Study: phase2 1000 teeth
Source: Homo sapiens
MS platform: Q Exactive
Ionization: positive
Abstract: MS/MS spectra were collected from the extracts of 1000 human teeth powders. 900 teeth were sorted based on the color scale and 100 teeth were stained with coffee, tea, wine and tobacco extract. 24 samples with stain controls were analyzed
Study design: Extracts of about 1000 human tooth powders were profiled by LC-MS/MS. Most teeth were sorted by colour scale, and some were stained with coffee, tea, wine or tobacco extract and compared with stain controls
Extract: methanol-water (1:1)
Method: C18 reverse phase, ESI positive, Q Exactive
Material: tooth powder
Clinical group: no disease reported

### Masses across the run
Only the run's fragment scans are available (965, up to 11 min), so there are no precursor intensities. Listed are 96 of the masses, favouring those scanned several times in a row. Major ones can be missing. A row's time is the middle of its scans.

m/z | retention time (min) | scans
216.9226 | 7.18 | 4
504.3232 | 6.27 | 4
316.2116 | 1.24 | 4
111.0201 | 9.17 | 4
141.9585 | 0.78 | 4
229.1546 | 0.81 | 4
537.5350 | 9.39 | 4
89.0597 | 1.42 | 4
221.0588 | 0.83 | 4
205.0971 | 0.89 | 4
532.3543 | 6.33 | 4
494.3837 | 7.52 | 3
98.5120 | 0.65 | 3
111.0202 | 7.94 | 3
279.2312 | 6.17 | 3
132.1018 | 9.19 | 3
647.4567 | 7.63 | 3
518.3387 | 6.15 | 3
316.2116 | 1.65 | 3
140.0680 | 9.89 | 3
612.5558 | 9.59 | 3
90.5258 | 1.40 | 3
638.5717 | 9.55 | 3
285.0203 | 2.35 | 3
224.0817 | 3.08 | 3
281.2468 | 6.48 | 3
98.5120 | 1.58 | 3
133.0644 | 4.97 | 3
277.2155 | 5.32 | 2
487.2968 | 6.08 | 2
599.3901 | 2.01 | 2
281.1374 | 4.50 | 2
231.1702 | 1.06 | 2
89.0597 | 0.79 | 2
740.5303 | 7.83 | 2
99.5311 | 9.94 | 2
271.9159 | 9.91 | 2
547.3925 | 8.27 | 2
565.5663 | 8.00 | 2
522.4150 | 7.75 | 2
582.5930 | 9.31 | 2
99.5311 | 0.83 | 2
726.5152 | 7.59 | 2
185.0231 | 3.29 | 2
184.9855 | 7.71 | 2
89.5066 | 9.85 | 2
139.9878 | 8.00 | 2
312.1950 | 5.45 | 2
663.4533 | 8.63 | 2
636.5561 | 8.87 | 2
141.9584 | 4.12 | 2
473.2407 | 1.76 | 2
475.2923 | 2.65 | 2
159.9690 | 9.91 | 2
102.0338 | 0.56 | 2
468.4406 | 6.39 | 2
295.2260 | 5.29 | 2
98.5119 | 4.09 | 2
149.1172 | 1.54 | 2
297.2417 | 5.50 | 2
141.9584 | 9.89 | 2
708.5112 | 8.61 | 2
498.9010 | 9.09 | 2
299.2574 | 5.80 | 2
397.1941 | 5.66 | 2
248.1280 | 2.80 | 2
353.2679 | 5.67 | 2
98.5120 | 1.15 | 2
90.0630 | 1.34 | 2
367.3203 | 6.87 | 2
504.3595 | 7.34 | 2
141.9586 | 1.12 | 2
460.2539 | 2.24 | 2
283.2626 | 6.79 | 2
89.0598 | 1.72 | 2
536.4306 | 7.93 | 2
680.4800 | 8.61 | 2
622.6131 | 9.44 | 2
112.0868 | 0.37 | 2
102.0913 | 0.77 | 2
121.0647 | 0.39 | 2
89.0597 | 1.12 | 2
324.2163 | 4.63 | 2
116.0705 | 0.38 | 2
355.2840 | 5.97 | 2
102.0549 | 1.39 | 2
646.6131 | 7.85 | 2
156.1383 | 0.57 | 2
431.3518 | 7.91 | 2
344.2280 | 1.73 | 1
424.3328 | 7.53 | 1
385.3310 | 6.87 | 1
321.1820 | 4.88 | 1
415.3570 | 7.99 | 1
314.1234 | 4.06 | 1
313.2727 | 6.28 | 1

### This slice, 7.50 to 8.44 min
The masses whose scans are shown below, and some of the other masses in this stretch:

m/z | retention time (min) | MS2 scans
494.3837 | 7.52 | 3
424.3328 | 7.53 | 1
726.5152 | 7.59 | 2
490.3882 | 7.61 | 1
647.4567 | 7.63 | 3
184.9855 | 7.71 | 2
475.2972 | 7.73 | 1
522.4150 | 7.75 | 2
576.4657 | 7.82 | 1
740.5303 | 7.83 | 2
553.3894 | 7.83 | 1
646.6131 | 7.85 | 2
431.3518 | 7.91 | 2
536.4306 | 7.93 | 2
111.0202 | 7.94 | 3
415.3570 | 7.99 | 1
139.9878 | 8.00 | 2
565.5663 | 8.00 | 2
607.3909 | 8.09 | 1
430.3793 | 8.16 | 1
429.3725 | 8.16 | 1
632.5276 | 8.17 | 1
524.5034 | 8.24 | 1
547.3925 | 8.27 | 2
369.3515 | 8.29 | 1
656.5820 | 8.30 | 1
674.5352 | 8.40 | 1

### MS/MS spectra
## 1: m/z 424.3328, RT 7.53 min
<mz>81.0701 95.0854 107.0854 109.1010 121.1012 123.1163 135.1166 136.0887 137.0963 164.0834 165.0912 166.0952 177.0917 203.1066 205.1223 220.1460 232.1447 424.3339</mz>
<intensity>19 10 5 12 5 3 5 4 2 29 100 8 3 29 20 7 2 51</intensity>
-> Formula only (level 4): ion C29H44O2+; adduct uncertain.
Peak formulas, by exact mass: 424.3339 = C29H44O2+ (precursor) | 205.1223 = C13H17O2+ | 203.1066 = C13H15O2+ | 165.0912 = C10H13O2+ | 164.0834 = C10H12O2+• | 135.1166 = C10H15+ | 121.1012 = C9H13+ | 109.1010 = C8H13+ | 107.0854 = C8H11+ | 95.0854 = C7H11+ | 81.0701 = C6H9+

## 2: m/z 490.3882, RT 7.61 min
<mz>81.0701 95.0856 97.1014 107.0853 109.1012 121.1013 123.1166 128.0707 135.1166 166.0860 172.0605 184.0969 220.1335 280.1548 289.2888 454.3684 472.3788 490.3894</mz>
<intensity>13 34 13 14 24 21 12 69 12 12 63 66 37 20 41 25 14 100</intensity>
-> The ion is C30H52NO4+. Estimated probability 0.98.
Peak formulas, by exact mass: 490.3894 = C30H52NO4+ (precursor) | 472.3788 = C30H50NO3+ loss of H2O | 454.3684 = C30H48NO2+ loss of 2 H2O | 289.2888 = C21H37+ | 280.1548 = C15H22NO4+ | 220.1335 = C13H18NO2+ | 184.0969 = C9H14NO3+ | 172.0605 = C7H10NO4+ | 166.0860 = C9H12NO2+ | 135.1166 = C10H15+ | 128.0707 = C6H10NO2+ | 123.1166 = C9H15+ | 121.1013 = C9H13+ | 109.1012 = C8H13+ | 107.0853 = C8H11+ | 97.1014 = C7H13+ | 95.0856 = C7H11+ | 81.0701 = C6H9+

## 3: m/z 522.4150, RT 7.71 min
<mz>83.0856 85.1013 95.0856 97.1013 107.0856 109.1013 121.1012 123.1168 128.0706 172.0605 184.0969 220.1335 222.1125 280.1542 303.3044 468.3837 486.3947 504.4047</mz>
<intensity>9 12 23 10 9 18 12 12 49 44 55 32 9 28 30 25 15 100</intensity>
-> Likely formula C31H55NO5 ([M+H]+, ion C31H56NO5+). Estimated probability 0.87.
Peak formulas, by exact mass: 504.4047 = C31H54NO4+ loss of H2O | 486.3947 = C31H52NO3+ loss of 2 H2O | 468.3837 = C31H50NO2+ loss of 3 H2O | 303.3044 = C22H39+ | 280.1542 = C15H22NO4+ | 222.1125 = C12H16NO3+ | 220.1335 = C13H18NO2+ | 184.0969 = C9H14NO3+ | 172.0605 = C7H10NO4+ | 128.0706 = C6H10NO2+ | 123.1168 = C9H15+ | 121.1012 = C9H13+ | 109.1013 = C8H13+ | 107.0856 = C8H11+ | 97.1013 = C7H13+ | 95.0856 = C7H11+ | 85.1013 = C6H13+ | 83.0856 = C6H11+

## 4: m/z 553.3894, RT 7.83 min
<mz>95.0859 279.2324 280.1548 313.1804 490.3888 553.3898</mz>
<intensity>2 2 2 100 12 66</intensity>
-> Likely formula C30H58O5S ([M+Na]+, ion C30H58NaO5S+). This ion alone may not settle the call. Estimated probability 0.92.
Peak formulas, by exact mass: 553.3898 = C30H58NaO5S+ (precursor) | 313.1804 = C15H30NaO3S+

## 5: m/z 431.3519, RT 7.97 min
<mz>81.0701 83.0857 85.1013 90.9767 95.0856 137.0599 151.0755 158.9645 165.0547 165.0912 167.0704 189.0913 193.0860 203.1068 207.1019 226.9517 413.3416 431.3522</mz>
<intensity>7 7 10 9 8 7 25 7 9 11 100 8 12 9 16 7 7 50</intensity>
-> The ion is C28H47O3+. Estimated probability 0.99.
Peak formulas, by exact mass: 431.3522 = C28H47O3+ (precursor) | 413.3416 = C28H45O2+ loss of H2O | 207.1019 = C12H15O3+ | 203.1068 = C13H15O2+ | 193.0860 = C11H13O3+ | 189.0913 = C12H13O2+ | 167.0704 = C9H11O3+ | 165.0912 = C10H13O2+ | 165.0547 = C9H9O3+ | 151.0755 = C9H11O2+ | 137.0599 = C8H9O2+ | 95.0856 = C7H11+ | 85.1013 = C6H13+ | 83.0857 = C6H11+ | 81.0701 = C6H9+

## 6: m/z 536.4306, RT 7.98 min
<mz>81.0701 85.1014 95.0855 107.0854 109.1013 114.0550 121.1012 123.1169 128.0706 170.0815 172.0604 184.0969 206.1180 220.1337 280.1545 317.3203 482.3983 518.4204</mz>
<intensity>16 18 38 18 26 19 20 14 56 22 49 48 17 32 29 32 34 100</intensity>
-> Likely formula C32H57NO5 ([M+H]+, ion C32H58NO5+). Estimated probability 0.76.
Peak formulas, by exact mass: 518.4204 = C32H56NO4+ loss of H2O | 482.3983 = C32H52NO2+ loss of 3 H2O | 317.3203 = C23H41+ | 280.1545 = C15H22NO4+ | 220.1337 = C13H18NO2+ | 206.1180 = C12H16NO2+ | 184.0969 = C9H14NO3+ | 172.0604 = C7H10NO4+ | 170.0815 = C8H12NO3+ | 128.0706 = C6H10NO2+ | 123.1169 = C9H15+ | 121.1012 = C9H13+ | 114.0550 = C5H8NO2+ | 109.1013 = C8H13+ | 107.0854 = C8H11+ | 95.0855 = C7H11+ | 85.1014 = C6H13+ | 81.0701 = C6H9+

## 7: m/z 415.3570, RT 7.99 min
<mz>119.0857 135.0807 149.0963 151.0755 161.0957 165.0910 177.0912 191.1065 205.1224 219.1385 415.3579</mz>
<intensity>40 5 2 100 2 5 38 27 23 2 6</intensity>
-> The ion is C28H47O2+. Estimated probability 0.98.
Peak formulas, by exact mass: 415.3579 = C28H47O2+ (precursor) | 205.1224 = C13H17O2+ | 191.1065 = C12H15O2+ | 177.0912 = C11H13O2+ | 165.0910 = C10H13O2+ | 151.0755 = C9H11O2+ | 135.0807 = C9H11O+ | 119.0857 = C9H11+

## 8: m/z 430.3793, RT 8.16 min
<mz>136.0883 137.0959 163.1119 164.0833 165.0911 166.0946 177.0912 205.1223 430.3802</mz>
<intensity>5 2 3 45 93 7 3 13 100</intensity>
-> No confident formula. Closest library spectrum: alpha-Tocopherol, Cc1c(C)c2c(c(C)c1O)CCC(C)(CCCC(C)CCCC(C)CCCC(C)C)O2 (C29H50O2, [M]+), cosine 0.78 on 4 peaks; too weak to name it.

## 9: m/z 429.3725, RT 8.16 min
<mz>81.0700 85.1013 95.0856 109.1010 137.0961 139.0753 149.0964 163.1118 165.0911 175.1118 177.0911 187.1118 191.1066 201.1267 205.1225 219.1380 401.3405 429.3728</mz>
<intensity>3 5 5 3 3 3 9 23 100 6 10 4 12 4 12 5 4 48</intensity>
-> The ion is C29H49O2+. Estimated probability 0.99.
Peak formulas, by exact mass: 429.3728 = C29H49O2+ (precursor) | 219.1380 = C14H19O2+ | 205.1225 = C13H17O2+ | 201.1267 = C14H17O+ | 191.1066 = C12H15O2+ | 177.0911 = C11H13O2+ | 175.1118 = C12H15O+ | 165.0911 = C10H13O2+ | 163.1118 = C11H15O+ | 149.0964 = C10H13O+ | 95.0856 = C7H11+ | 85.1013 = C6H13+

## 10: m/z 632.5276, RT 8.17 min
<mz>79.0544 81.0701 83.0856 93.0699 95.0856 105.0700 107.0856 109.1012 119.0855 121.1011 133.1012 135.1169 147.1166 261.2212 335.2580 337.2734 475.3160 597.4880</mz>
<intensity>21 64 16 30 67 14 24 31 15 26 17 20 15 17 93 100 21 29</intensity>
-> DG 18:2_18:3, C39H66O5, [M+NH4]+; diacylglycerol by its class-specific fragments. Double-bond positions are not determined.
Peak formulas, by exact mass: 597.4880 = C39H65O4+ loss of H2O + NH3 | 337.2734 = C21H37O3+ | 335.2580 = C21H35O3+ | 261.2212 = C18H29O+ | 147.1166 = C11H15+ | 135.1169 = C10H15+ | 133.1012 = C10H13+ | 121.1011 = C9H13+ | 119.0855 = C9H11+ | 109.1012 = C8H13+ | 107.0856 = C8H11+ | 105.0700 = C8H9+ | 95.0856 = C7H11+ | 93.0699 = C7H9+ | 83.0856 = C6H11+ | 81.0701 = C6H9+ | 79.0544 = C6H7+

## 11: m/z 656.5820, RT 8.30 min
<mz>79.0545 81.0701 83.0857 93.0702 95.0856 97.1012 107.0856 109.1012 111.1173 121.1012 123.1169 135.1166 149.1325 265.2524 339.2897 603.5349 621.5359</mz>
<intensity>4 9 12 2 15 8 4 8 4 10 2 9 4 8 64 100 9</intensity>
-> Best ion formula, uncertain: C39H78NO6+. This ion alone may not settle the call. Estimated probability 0.56.
Peak formulas, by exact mass: 603.5349 = C39H71O4+ loss of 2 H2O + NH3 | 339.2897 = C21H39O3+ | 265.2524 = C18H33O+ | 135.1166 = C10H15+ | 121.1012 = C9H13+ | 109.1012 = C8H13+ | 107.0856 = C8H11+ | 97.1012 = C7H13+ | 95.0856 = C7H11+ | 83.0857 = C6H11+ | 81.0701 = C6H9+

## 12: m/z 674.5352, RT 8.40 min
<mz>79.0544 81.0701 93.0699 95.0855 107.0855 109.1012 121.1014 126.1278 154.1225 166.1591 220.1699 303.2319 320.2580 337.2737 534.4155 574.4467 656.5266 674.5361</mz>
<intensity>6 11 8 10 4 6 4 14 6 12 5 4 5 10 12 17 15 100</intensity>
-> Ion C41H72NO6+; neutral C41H71NO6, RDBE 7; structure open.
Peak formulas, by exact mass: 674.5361 = C41H72NO6+ (precursor) | 656.5266 = C41H70NO5+ loss of H2O | 574.4467 = C35H60NO5+ loss of C6H12O | 534.4155 = C32H56NO5+ loss of C9H16O | 337.2737 = C21H37O3+ | 320.2580 = C20H34NO2+ | 303.2319 = C20H31O2+ | 220.1699 = C14H22NO+ | 166.1591 = C11H20N+ | 154.1225 = C9H16NO+ | 126.1278 = C8H16N+ | 121.1014 = C9H13+ | 109.1012 = C8H13+ | 107.0855 = C8H11+ | 95.0855 = C7H11+ | 93.0699 = C7H9+ | 81.0701 = C6H9+ | 79.0544 = C6H7+

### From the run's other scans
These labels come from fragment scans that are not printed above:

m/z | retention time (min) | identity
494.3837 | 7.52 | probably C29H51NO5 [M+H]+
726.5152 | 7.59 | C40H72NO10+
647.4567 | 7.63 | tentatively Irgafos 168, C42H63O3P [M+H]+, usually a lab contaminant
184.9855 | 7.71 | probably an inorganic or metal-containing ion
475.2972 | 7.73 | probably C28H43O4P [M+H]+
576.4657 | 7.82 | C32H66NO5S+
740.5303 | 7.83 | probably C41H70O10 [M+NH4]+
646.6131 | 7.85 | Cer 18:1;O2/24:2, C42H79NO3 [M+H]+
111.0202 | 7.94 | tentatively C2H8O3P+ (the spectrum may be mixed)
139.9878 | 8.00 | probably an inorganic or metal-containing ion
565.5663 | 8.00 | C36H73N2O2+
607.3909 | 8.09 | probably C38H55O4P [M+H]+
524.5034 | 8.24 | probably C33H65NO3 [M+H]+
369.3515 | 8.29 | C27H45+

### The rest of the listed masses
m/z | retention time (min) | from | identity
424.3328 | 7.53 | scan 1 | C29H44O2+
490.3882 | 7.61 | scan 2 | C30H52NO4+
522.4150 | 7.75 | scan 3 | probably C31H55NO5 [M+H]+
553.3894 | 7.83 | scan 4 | probably C30H58O5S [M+Na]+
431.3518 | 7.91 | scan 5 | C28H47O3+
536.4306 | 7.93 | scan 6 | probably C32H57NO5 [M+H]+
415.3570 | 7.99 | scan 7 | C28H47O2+
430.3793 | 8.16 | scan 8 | unknown
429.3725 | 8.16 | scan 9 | C29H49O2+
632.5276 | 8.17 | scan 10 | DG 18:2_18:3, C39H66O5 [M+NH4]+
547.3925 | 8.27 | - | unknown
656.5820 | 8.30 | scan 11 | tentatively C39H78NO6+
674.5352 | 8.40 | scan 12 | C41H72NO6+